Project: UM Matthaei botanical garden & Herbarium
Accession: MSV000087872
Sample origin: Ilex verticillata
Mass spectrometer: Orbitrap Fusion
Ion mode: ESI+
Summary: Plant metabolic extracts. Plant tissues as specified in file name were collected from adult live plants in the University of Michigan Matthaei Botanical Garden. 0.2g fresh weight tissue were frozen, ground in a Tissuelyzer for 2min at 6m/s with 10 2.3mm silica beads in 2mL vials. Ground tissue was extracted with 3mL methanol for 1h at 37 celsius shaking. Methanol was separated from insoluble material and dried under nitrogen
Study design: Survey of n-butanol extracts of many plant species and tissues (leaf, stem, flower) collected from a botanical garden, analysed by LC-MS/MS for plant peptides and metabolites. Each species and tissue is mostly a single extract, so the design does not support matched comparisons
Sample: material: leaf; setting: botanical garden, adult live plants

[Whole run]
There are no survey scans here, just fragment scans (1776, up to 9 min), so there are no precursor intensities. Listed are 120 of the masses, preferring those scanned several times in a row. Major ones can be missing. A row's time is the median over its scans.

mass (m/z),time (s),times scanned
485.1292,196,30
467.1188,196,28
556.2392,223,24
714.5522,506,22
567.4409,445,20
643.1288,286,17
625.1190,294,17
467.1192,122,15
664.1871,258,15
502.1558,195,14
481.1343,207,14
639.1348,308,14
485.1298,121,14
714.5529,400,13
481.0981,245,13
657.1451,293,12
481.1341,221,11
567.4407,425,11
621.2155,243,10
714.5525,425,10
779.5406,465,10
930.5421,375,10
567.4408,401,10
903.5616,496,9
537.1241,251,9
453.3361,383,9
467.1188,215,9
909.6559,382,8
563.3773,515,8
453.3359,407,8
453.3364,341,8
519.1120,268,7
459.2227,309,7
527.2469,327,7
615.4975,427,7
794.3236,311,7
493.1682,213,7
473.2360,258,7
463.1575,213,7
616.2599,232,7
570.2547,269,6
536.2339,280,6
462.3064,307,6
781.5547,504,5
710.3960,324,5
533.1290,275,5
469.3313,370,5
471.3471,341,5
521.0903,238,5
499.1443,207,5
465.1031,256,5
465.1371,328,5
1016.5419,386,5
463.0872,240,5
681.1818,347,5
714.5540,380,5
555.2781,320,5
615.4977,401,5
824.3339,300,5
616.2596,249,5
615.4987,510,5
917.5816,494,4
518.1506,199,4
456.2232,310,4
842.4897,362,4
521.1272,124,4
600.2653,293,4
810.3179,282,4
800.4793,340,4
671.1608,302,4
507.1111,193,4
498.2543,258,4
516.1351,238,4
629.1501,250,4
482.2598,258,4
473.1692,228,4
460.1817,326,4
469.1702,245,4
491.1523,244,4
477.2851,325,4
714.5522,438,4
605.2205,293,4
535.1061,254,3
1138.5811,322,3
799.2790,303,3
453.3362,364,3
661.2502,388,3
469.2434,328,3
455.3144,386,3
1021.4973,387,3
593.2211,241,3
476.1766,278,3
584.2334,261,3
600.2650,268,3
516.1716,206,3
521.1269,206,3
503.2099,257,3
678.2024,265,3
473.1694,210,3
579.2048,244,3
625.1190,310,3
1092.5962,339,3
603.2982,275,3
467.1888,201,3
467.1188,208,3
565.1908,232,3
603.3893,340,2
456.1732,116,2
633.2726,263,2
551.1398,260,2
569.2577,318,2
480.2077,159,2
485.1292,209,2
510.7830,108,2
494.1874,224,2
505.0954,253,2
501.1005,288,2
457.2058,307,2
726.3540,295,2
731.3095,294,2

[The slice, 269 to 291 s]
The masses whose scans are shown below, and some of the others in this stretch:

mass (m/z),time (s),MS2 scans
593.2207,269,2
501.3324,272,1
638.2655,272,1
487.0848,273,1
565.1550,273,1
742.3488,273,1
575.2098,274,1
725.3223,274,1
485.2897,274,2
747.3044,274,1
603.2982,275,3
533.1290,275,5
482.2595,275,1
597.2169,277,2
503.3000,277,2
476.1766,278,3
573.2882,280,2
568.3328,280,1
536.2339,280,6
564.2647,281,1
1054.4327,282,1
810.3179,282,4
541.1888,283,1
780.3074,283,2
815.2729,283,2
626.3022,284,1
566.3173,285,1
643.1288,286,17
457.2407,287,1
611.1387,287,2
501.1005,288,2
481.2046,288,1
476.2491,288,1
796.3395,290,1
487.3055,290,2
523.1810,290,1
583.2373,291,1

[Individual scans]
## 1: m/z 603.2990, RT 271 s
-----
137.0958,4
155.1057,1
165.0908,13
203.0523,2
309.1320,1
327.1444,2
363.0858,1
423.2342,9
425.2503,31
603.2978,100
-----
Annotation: C27H48NaO13+; most likely C27H48O13 as [M+Na]+. No structure assigned. This scan alone may not settle the call. Confidence 0.91.
Ranked candidates for C27H48O13 [M+Na]+: C=CC(C)(CCC=C(C)CCC(OC1OC(CO)C(O)C(O)C1O)C(C)(C)O)OC1OC(CO)C(O)C(O)C1O (in silico): 11%; C=CC(C)(CCC=C(C)CCC(O)C(C)(C)OC1OC(CO)C(O)C(O)C1O)OC1OC(CO)C(O)C(O)C1O (in silico): 4%; other: 85%
Fragment ions: 137.0958 = C9H13O+; 165.0908 = C10H13O2+; 203.0523 = C6H12NaO6+; 327.1444 = C16H23O7+; 423.2342 = C21H36NaO7+; 425.2503 = C21H38NaO7+; 603.2978 = C27H48NaO13+ (precursor)

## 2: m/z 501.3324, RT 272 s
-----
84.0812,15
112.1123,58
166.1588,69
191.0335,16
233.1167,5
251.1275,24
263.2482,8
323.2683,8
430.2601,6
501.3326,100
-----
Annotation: Fragments with one fitting formula: 166.1588 C11H20N+, 112.1123 C7H14N+, 84.0812 C5H10N+. Commonly read as 84.0812 (lysine or pipecolate immonium), though other structures fit. Formula candidates: C29H45N2O5+ 0.43.

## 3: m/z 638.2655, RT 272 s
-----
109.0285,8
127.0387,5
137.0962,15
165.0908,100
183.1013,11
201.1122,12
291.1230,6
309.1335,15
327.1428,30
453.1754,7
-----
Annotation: C27H44NO16+; most likely C27H40O16 as [M+NH4]+. No structure assigned. Confidence 0.95.
Fragment ions: 109.0285 = C6H5O2+; 127.0387 = C6H7O3+; 137.0962 = C9H13O+; 165.0908 = C10H13O2+; 183.1013 = C10H15O3+; 201.1122 = C10H17O4+; 291.1230 = C16H19O5+; 309.1335 = C16H21O6+; 327.1428 = C16H23O7+

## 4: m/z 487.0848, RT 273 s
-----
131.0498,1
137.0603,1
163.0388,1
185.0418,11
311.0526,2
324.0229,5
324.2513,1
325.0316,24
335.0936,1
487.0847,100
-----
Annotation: Tentatively Hyperoside, O=c1c(OC2OC(CO)C(O)C(O)C2O)c(-c2ccc(O)c(O)c2)oc2cc(O)cc(O)c12 or a related isomer (C21H20O12, [M+Na]+). Confidence 0.64. Likely class: Flavonoids.
Fragment ions: 131.0498 = C9H7O+; 137.0603 = C8H9O2+; 163.0388 = C9H7O3+; 185.0418 = C6H10NaO5+; 311.0526 = C15H12NaO6+; 324.0229 = C15H9NaO7+•; 325.0316 = C15H10NaO7+; 487.0847 = C21H20NaO12+ (precursor)

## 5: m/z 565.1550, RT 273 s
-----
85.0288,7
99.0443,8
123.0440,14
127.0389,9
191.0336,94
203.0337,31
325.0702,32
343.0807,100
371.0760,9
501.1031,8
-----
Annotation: C26H29O14+; most likely C26H28O14 as [M+H]+. No structure assigned. Confidence 0.99.
Fragment ions: 85.0288 = C4H5O2+; 99.0443 = C5H7O2+; 123.0440 = C7H7O2+; 127.0389 = C6H7O3+; 191.0336 = C10H7O4+; 203.0337 = C11H7O4+; 325.0702 = C18H13O6+; 343.0807 = C18H15O7+; 371.0760 = C19H15O8+; 501.1031 = C24H21O12+

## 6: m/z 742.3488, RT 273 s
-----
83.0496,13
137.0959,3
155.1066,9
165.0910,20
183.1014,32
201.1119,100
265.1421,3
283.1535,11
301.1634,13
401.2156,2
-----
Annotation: Best ion formula, uncertain: C32H56NO18+. Another ion of the same compound would help confirm this. Confidence 0.83.
Fragment ions: 83.0496 = C5H7O+; 155.1066 = C9H15O2+; 165.0910 = C10H13O2+; 183.1014 = C10H15O3+; 201.1119 = C10H17O4+; 283.1535 = C15H23O5+; 301.1634 = C15H25O6+

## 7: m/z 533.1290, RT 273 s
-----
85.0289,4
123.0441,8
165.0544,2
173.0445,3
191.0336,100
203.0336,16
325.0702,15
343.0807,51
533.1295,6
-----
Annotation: C25H25O13+; most likely C25H24O13 as [M+H]+. No structure assigned. Confidence 0.99.
Fragment ions: 123.0441 = C7H7O2+; 191.0336 = C10H7O4+; 203.0336 = C11H7O4+; 325.0702 = C18H13O6+; 343.0807 = C18H15O7+; 533.1295 = C25H25O13+ (precursor)

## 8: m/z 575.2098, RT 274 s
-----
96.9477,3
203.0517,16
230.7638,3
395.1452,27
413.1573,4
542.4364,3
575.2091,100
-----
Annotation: The ion is C27H36NaO12+. Confidence 0.95.
Ranked candidates for C27H36O12 [M+Na]+: Tinospinoside C, COC(=O)C1=CC(OC2OC(CO)C(O)C(O)C2O)CC2C1(C)CCC1(O)C(=O)OC(c3ccoc3)CC21C: 20%; COc1ccc(C(=O)CCC(OC2OC(CO)C(O)C(O)C2O)C(O)c2ccc(OC)c(OC)c2)cc1OC: 4%; other: 76%
Fragment ions: 395.1452 = C21H24NaO6+; 413.1573 = C21H26NaO7+; 575.2091 = C27H36NaO12+ (precursor)

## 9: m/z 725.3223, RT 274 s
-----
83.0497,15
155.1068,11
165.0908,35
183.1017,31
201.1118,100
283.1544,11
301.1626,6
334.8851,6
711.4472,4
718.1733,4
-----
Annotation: The ion is C32H53O18+. Confidence 0.97.
Fragment ions: 83.0497 = C5H7O+; 155.1068 = C9H15O2+; 165.0908 = C10H13O2+; 183.1017 = C10H15O3+; 201.1118 = C10H17O4+; 283.1544 = C15H23O5+

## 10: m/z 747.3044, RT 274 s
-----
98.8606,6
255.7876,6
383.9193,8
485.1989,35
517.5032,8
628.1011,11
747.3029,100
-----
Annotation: The ion is C32H52NaO18+. Another ion of the same compound would help confirm this.

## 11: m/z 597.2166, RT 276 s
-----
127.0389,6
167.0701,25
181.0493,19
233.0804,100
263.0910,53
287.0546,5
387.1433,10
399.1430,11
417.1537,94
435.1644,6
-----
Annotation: Tentatively COc1cc(C(=O)C2COC(c3cc(OC)c(OC4OC(CO)C(O)C(O)C4O)c(OC)c3)C2CO)cc(OC)c1O or a related isomer (C28H36O14, [M+H]+). Confidence 0.52. Likely class: Lignan glycosides.
Fragment ions: 127.0389 = C6H7O3+; 167.0701 = C9H11O3+; 181.0493 = C9H9O4+; 233.0804 = C13H13O4+; 263.0910 = C14H15O5+; 287.0546 = C15H11O6+; 387.1433 = C21H23O7+; 399.1430 = C22H23O7+; 417.1537 = C22H25O8+; 435.1644 = C22H27O9+

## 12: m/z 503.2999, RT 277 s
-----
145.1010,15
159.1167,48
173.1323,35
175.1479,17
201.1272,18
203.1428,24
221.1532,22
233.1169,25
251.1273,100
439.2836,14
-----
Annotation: The ion is C29H43O7+. Confidence 0.99.
Fragment ions: 145.1010 = C11H13+; 159.1167 = C12H15+; 173.1323 = C13H17+; 175.1479 = C13H19+; 201.1272 = C14H17O+; 203.1428 = C14H19O+; 221.1532 = C14H21O2+; 233.1169 = C14H17O3+; 251.1273 = C14H19O4+; 439.2836 = C28H39O4+

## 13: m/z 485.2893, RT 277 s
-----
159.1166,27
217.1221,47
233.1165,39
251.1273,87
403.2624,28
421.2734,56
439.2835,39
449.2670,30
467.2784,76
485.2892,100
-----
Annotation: The ion is C29H41O6+. Confidence 1.00.
Fragment ions: 159.1166 = C12H15+; 217.1221 = C14H17O2+; 233.1165 = C14H17O3+; 251.1273 = C14H19O4+; 403.2624 = C28H35O2+; 421.2734 = C28H37O3+; 439.2835 = C28H39O4+; 449.2670 = C29H37O4+; 467.2784 = C29H39O5+; 485.2892 = C29H41O6+ (precursor)

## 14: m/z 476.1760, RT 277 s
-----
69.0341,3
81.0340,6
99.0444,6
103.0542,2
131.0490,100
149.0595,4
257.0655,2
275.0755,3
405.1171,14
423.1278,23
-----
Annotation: Best ion formula, uncertain: C20H30NO12+. This scan alone may not settle the call. Confidence 0.72.
Ranked candidates for C20H26O12 [M+NH4]+: COC(=O)c1ccccc1OC1OC(COC(=O)CC(C)(O)CC(=O)O)C(O)C(O)C1O (in silico): 7%; COC(=O)c1ccc(OC2OC(COC(=O)CC(C)(O)CC(=O)O)C(O)C(O)C2O)cc1 (in silico): 5%; other: 88%
Fragment ions: 81.0340 = C5H5O+; 99.0444 = C5H7O2+; 131.0490 = C9H7O+; 405.1171 = C20H21O9+; 423.1278 = C20H23O10+

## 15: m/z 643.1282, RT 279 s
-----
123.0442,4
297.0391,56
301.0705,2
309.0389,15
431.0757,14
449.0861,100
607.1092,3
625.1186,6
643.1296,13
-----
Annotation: C30H27O16+; most likely C30H26O16 as [M+H]+. No structure assigned. Confidence 0.74.
Fragment ions: 123.0442 = C7H7O2+; 297.0391 = C16H9O6+; 309.0389 = C17H9O6+; 431.0757 = C24H15O8+; 449.0861 = C24H17O9+; 625.1186 = C30H25O15+; 643.1296 = C30H27O16+ (precursor)

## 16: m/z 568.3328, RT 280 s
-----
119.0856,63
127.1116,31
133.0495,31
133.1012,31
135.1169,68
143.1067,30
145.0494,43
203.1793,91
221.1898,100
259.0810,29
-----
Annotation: C26H50NO12+; most likely C26H46O12 as [M+NH4]+. No structure assigned. Confidence 0.97.
Fragment ions: 119.0856 = C9H11+; 127.1116 = C8H15O+; 133.0495 = C5H9O4+; 133.1012 = C10H13+; 135.1169 = C10H15+; 143.1067 = C8H15O2+; 145.0494 = C6H9O4+; 203.1793 = C15H23+; 221.1898 = C15H25O+; 259.0810 = C11H15O7+

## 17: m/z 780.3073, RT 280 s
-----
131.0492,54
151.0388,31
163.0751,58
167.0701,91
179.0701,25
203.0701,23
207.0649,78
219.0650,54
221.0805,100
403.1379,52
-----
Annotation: C37H50NO17+; most likely C37H46O17 as [M+NH4]+. No structure assigned. Confidence 0.99.
Fragment ions: 131.0492 = C9H7O+; 151.0388 = C8H7O3+; 163.0751 = C10H11O2+; 167.0701 = C9H11O3+; 179.0701 = C10H11O3+; 203.0701 = C12H11O3+; 207.0649 = C11H11O4+; 219.0650 = C12H11O4+; 221.0805 = C12H13O4+; 403.1379 = C21H23O8+

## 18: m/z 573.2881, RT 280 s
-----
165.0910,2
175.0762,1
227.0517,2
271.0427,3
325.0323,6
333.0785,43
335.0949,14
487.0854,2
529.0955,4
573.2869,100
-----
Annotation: Elutes with scan 16, and the two masses fit one molecule, C26H46O12, as [M+NH4]+ there and [M+Na]+ here. So this ion is probably C26H46NaO12+.
Fragment ions: 165.0910 = C10H13O2+; 271.0427 = C9H12NaO8+; 333.0785 = C11H18NaO10+; 335.0949 = C11H20NaO10+; 573.2869 = C26H46NaO12+ (precursor)

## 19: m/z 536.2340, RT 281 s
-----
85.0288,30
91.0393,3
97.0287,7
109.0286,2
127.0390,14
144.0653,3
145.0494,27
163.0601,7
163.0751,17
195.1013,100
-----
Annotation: Tentatively C=CCc1cc(OC)c(OC2OC(COC3OC(CO)C(O)C(O)C3O)C(O)C(O)C2O)c(OC)c1 or a related isomer (C23H34O13, [M+NH4]+). Confidence 0.52.
Ranked candidates for C23H34O13 [M+NH4]+: C=CCc1cc(OC)c(OC2OC(COC3OC(CO)C(O)C(O)C3O)C(O)C(O)C2O)c(OC)c1: 23%; other: 77%
Fragment ions: 85.0288 = C4H5O2+; 97.0287 = C5H5O2+; 127.0390 = C6H7O3+; 145.0494 = C6H9O4+; 163.0601 = C6H11O5+; 163.0751 = C10H11O2+; 195.1013 = C11H15O3+

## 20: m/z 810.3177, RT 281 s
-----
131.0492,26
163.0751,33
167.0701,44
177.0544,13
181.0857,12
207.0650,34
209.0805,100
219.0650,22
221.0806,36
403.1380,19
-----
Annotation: C38H52NO18+; most likely C38H48O18 as [M+NH4]+. No structure assigned. Confidence 0.98. Likely class: Lignan glycosides.
Fragment ions: 131.0492 = C9H7O+; 163.0751 = C10H11O2+; 167.0701 = C9H11O3+; 177.0544 = C10H9O3+; 181.0857 = C10H13O3+; 207.0650 = C11H11O4+; 209.0805 = C11H13O4+; 219.0650 = C12H11O4+; 221.0806 = C12H13O4+; 403.1380 = C21H23O8+

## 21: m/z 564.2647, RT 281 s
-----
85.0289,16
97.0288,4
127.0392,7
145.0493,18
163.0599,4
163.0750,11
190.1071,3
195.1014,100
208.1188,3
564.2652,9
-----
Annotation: C25H42NO13+; most likely C25H38O13 as [M+NH4]+. No structure assigned. Confidence 0.89.
Fragment ions: 85.0289 = C4H5O2+; 97.0288 = C5H5O2+; 127.0392 = C6H7O3+; 145.0493 = C6H9O4+; 163.0750 = C10H11O2+; 195.1014 = C11H15O3+; 564.2652 = C25H42NO13+ (precursor)

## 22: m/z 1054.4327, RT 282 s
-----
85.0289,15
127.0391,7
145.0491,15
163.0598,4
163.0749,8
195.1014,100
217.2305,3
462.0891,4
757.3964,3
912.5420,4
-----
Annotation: Elutes with scan 19, and the two masses fit one molecule, C23H34O13, as [M+NH4]+ there and [2M+NH4]+ here. That would make the ion C46H72NO26+.
Fragment ions: 85.0289 = C4H5O2+; 127.0391 = C6H7O3+; 145.0491 = C6H9O4+; 163.0749 = C10H11O2+; 195.1014 = C11H15O3+

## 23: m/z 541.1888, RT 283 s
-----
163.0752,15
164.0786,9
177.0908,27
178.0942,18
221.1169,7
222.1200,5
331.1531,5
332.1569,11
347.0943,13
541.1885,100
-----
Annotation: Elutes with scan 19, and together they fit one molecule, C23H34O13, as [M+NH4]+ there and [M+Na]+ here. The ion is then C23H34NaO13+.
Fragment ions: 163.0752 = C10H11O2+; 177.0908 = C11H13O2+; 221.1169 = C13H17O3+; 347.0943 = C12H20NaO10+; 541.1885 = C23H34NaO13+ (precursor)

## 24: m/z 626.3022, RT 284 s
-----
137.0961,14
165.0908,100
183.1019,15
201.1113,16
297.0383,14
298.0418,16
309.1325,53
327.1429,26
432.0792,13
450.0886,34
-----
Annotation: C27H48NO15+; most likely C27H44O15 as [M+NH4]+. No structure assigned. Confidence 0.99.
Fragment ions: 137.0961 = C9H13O+; 165.0908 = C10H13O2+; 183.1019 = C10H15O3+; 201.1113 = C10H17O4+; 297.0383 = C16H9O6+; 309.1325 = C16H21O6+; 327.1429 = C16H23O7+

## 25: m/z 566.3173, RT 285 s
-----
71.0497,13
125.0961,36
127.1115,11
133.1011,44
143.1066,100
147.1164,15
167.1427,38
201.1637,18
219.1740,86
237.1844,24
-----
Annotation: C26H48NO12+; most likely C26H44O12 as [M+NH4]+. No structure assigned. Confidence 0.98.
Fragment ions: 71.0497 = C4H7O+; 125.0961 = C8H13O+; 127.1115 = C8H15O+; 133.1011 = C10H13+; 143.1066 = C8H15O2+; 147.1164 = C11H15+; 167.1427 = C11H19O+; 201.1637 = C15H21+; 219.1740 = C15H23O+; 237.1844 = C15H25O2+

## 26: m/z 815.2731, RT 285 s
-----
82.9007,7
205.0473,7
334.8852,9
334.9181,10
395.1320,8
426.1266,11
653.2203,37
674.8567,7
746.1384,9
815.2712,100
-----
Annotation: Elutes with scan 20, and the two masses fit one molecule, C38H48O18, as [M+NH4]+ there and [M+Na]+ here. So this ion is probably C38H48NaO18+.
Fragment ions: 205.0473 = C9H10NaO4+; 426.1266 = C30H18O3+•; 653.2203 = C32H38NaO13+; 815.2712 = C38H48NaO18+ (precursor)

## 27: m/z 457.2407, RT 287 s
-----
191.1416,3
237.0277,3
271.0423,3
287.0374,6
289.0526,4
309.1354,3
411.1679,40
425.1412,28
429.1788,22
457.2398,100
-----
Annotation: The ion is C21H38NaO9+. This scan alone may not settle the call.

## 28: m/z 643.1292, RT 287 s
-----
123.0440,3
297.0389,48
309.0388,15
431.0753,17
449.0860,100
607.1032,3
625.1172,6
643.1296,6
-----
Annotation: C30H27O16+; most likely C30H26O16 as [M+H]+. No structure assigned. Confidence 0.74.
Fragment ions: 297.0389 = C16H9O6+; 309.0388 = C17H9O6+; 431.0753 = C24H15O8+; 449.0860 = C24H17O9+; 625.1172 = C30H25O15+; 643.1296 = C30H27O16+ (precursor)

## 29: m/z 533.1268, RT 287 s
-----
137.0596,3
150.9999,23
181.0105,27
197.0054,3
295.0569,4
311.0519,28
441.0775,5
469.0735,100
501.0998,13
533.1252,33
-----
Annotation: C23H26NaO13+; most likely C23H26O13 as [M+Na]+. No structure assigned. Confidence 0.81.
Fragment ions: 150.9999 = C5H4NaO4+; 181.0105 = C6H6NaO5+; 311.0519 = C15H12NaO6+; 441.0775 = C20H18NaO10+; 501.0998 = C22H22NaO12+; 533.1252 = C23H26NaO13+ (precursor)

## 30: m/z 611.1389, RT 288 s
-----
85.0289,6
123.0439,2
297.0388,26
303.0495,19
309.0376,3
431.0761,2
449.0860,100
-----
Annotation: C30H27O14+; most likely C30H26O14 as [M+H]+. No structure assigned. Confidence 0.88.
Fragment ions: 85.0289 = C4H5O2+; 297.0388 = C16H9O6+; 303.0495 = C15H11O7+; 449.0860 = C24H17O9+

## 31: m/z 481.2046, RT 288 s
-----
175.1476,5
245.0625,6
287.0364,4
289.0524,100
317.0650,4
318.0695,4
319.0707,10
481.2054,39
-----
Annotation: C22H34NaO10+; most likely C22H34O10 as [M+Na]+. No structure assigned. Confidence 0.96.
Fragment ions: 175.1476 = C13H19+; 245.0625 = C8H14NaO7+; 287.0364 = C9H12NaO9+; 289.0524 = C9H14NaO9+; 481.2054 = C22H34NaO10+ (precursor)

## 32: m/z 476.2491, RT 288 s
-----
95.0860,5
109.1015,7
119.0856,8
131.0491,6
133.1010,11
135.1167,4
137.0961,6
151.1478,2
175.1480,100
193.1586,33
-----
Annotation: Comes out with scan 31, and together they fit one molecule, C22H34O10, as [M+Na]+ there and [M+NH4]+ here. So this ion is probably C22H38NO10+.
Ranked candidates for C22H34O10 [M+NH4]+: CC1=CC(=O)CC(C)(C)C1CCC(C)OC1OC(COC(=O)CC(=O)O)C(O)C(O)C1O: 26%; other: 74%
Fragment ions: 95.0860 = C7H11+; 109.1015 = C8H13+; 119.0856 = C9H11+; 131.0491 = C9H7O+; 133.1010 = C10H13+; 135.1167 = C10H15+; 137.0961 = C9H13O+; 175.1480 = C13H19+; 193.1586 = C13H21O+

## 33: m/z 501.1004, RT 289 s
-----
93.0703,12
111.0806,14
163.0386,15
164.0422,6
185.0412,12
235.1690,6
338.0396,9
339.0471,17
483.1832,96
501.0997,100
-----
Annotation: C22H22NaO12+; most likely C22H22O12 as [M+Na]+. No structure assigned.

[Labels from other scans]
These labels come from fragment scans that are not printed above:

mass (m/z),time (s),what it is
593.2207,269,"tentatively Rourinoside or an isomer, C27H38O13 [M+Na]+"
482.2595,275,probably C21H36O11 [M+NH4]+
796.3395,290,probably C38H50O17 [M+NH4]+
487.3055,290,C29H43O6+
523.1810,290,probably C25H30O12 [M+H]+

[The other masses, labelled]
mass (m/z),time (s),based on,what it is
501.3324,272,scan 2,no label
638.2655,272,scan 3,probably C27H40O16 [M+NH4]+
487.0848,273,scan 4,"tentatively Hyperoside or an isomer, C21H20O12 [M+Na]+"
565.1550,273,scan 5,probably C26H28O14 [M+H]+
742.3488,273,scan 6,tentatively C32H56NO18+
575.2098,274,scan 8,C27H36NaO12+
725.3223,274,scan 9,C32H53O18+
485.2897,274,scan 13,C29H41O6+
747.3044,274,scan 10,probably C32H52NaO18+
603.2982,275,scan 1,probably C27H48O13 [M+Na]+
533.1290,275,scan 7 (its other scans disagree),probably C25H24O13 [M+H]+
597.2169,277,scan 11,"tentatively COc1cc(C(=O)C2COC(c3cc(OC)c(OC4OC(CO)C(O)C(O)C4O)c(OC)c3)C2CO)cc(OC)c1O or an isomer, C28H36O14 [M+H]+"
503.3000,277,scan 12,C29H43O7+
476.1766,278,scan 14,tentatively C20H30NO12+
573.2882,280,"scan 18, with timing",probably [M+Na]+ of the molecule that gives 568.3328 (C26H46O12)
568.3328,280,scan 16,probably C26H46O12 [M+NH4]+
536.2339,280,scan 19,"tentatively C=CCc1cc(OC)c(OC2OC(COC3OC(CO)C(O)C(O)C3O)C(O)C(O)C2O)c(OC)c1 or an isomer, C23H34O13 [M+NH4]+"
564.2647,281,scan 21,probably C25H38O13 [M+NH4]+
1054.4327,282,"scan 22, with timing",probably [2M+NH4]+ of the molecule that gives 536.2339 (C23H34O13)
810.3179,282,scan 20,probably C38H48O18 [M+NH4]+
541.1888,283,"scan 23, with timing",probably [M+Na]+ of the molecule that gives 536.2339 (C23H34O13)
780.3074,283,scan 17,probably C37H46O17 [M+NH4]+
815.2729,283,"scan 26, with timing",probably [M+Na]+ of the molecule that gives 810.3179 (C38H48O18)
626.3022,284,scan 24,probably C27H44O15 [M+NH4]+
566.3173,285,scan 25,probably C26H44O12 [M+NH4]+
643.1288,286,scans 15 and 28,probably C30H26O16 [M+H]+
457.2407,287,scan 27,probably C21H38NaO9+
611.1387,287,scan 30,probably C30H26O14 [M+H]+
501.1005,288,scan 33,probably C22H22O12 [M+Na]+
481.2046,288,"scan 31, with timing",probably [M+Na]+ of the molecule that gives 476.2491 (C22H34O10)
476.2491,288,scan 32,probably C22H34O10 [M+NH4]+
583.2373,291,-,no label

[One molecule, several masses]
- At 280 s, 2 masses probably come from one molecule, C26H46O12: 568.3328 [M+NH4]+ and 573.2882 [M+Na]+.
- At 280 s, 3 masses probably come from one molecule, tentatively C=CCc1cc(OC)c(OC2OC(COC3OC(CO)C(O)C(O)C3O)C(O)C(O)C2O)c(OC)c1 or an isomer (C23H34O13): 536.2339 [M+NH4]+, 541.1888 [M+Na]+ and 1054.4327 [2M+NH4]+.
- At 282 s, 2 masses probably come from one molecule, C38H48O18: 810.3179 [M+NH4]+ and 815.2729 [M+Na]+.
- At 288 s, 2 masses probably come from one molecule, C22H34O10: 476.2491 [M+NH4]+ and 481.2046 [M+Na]+.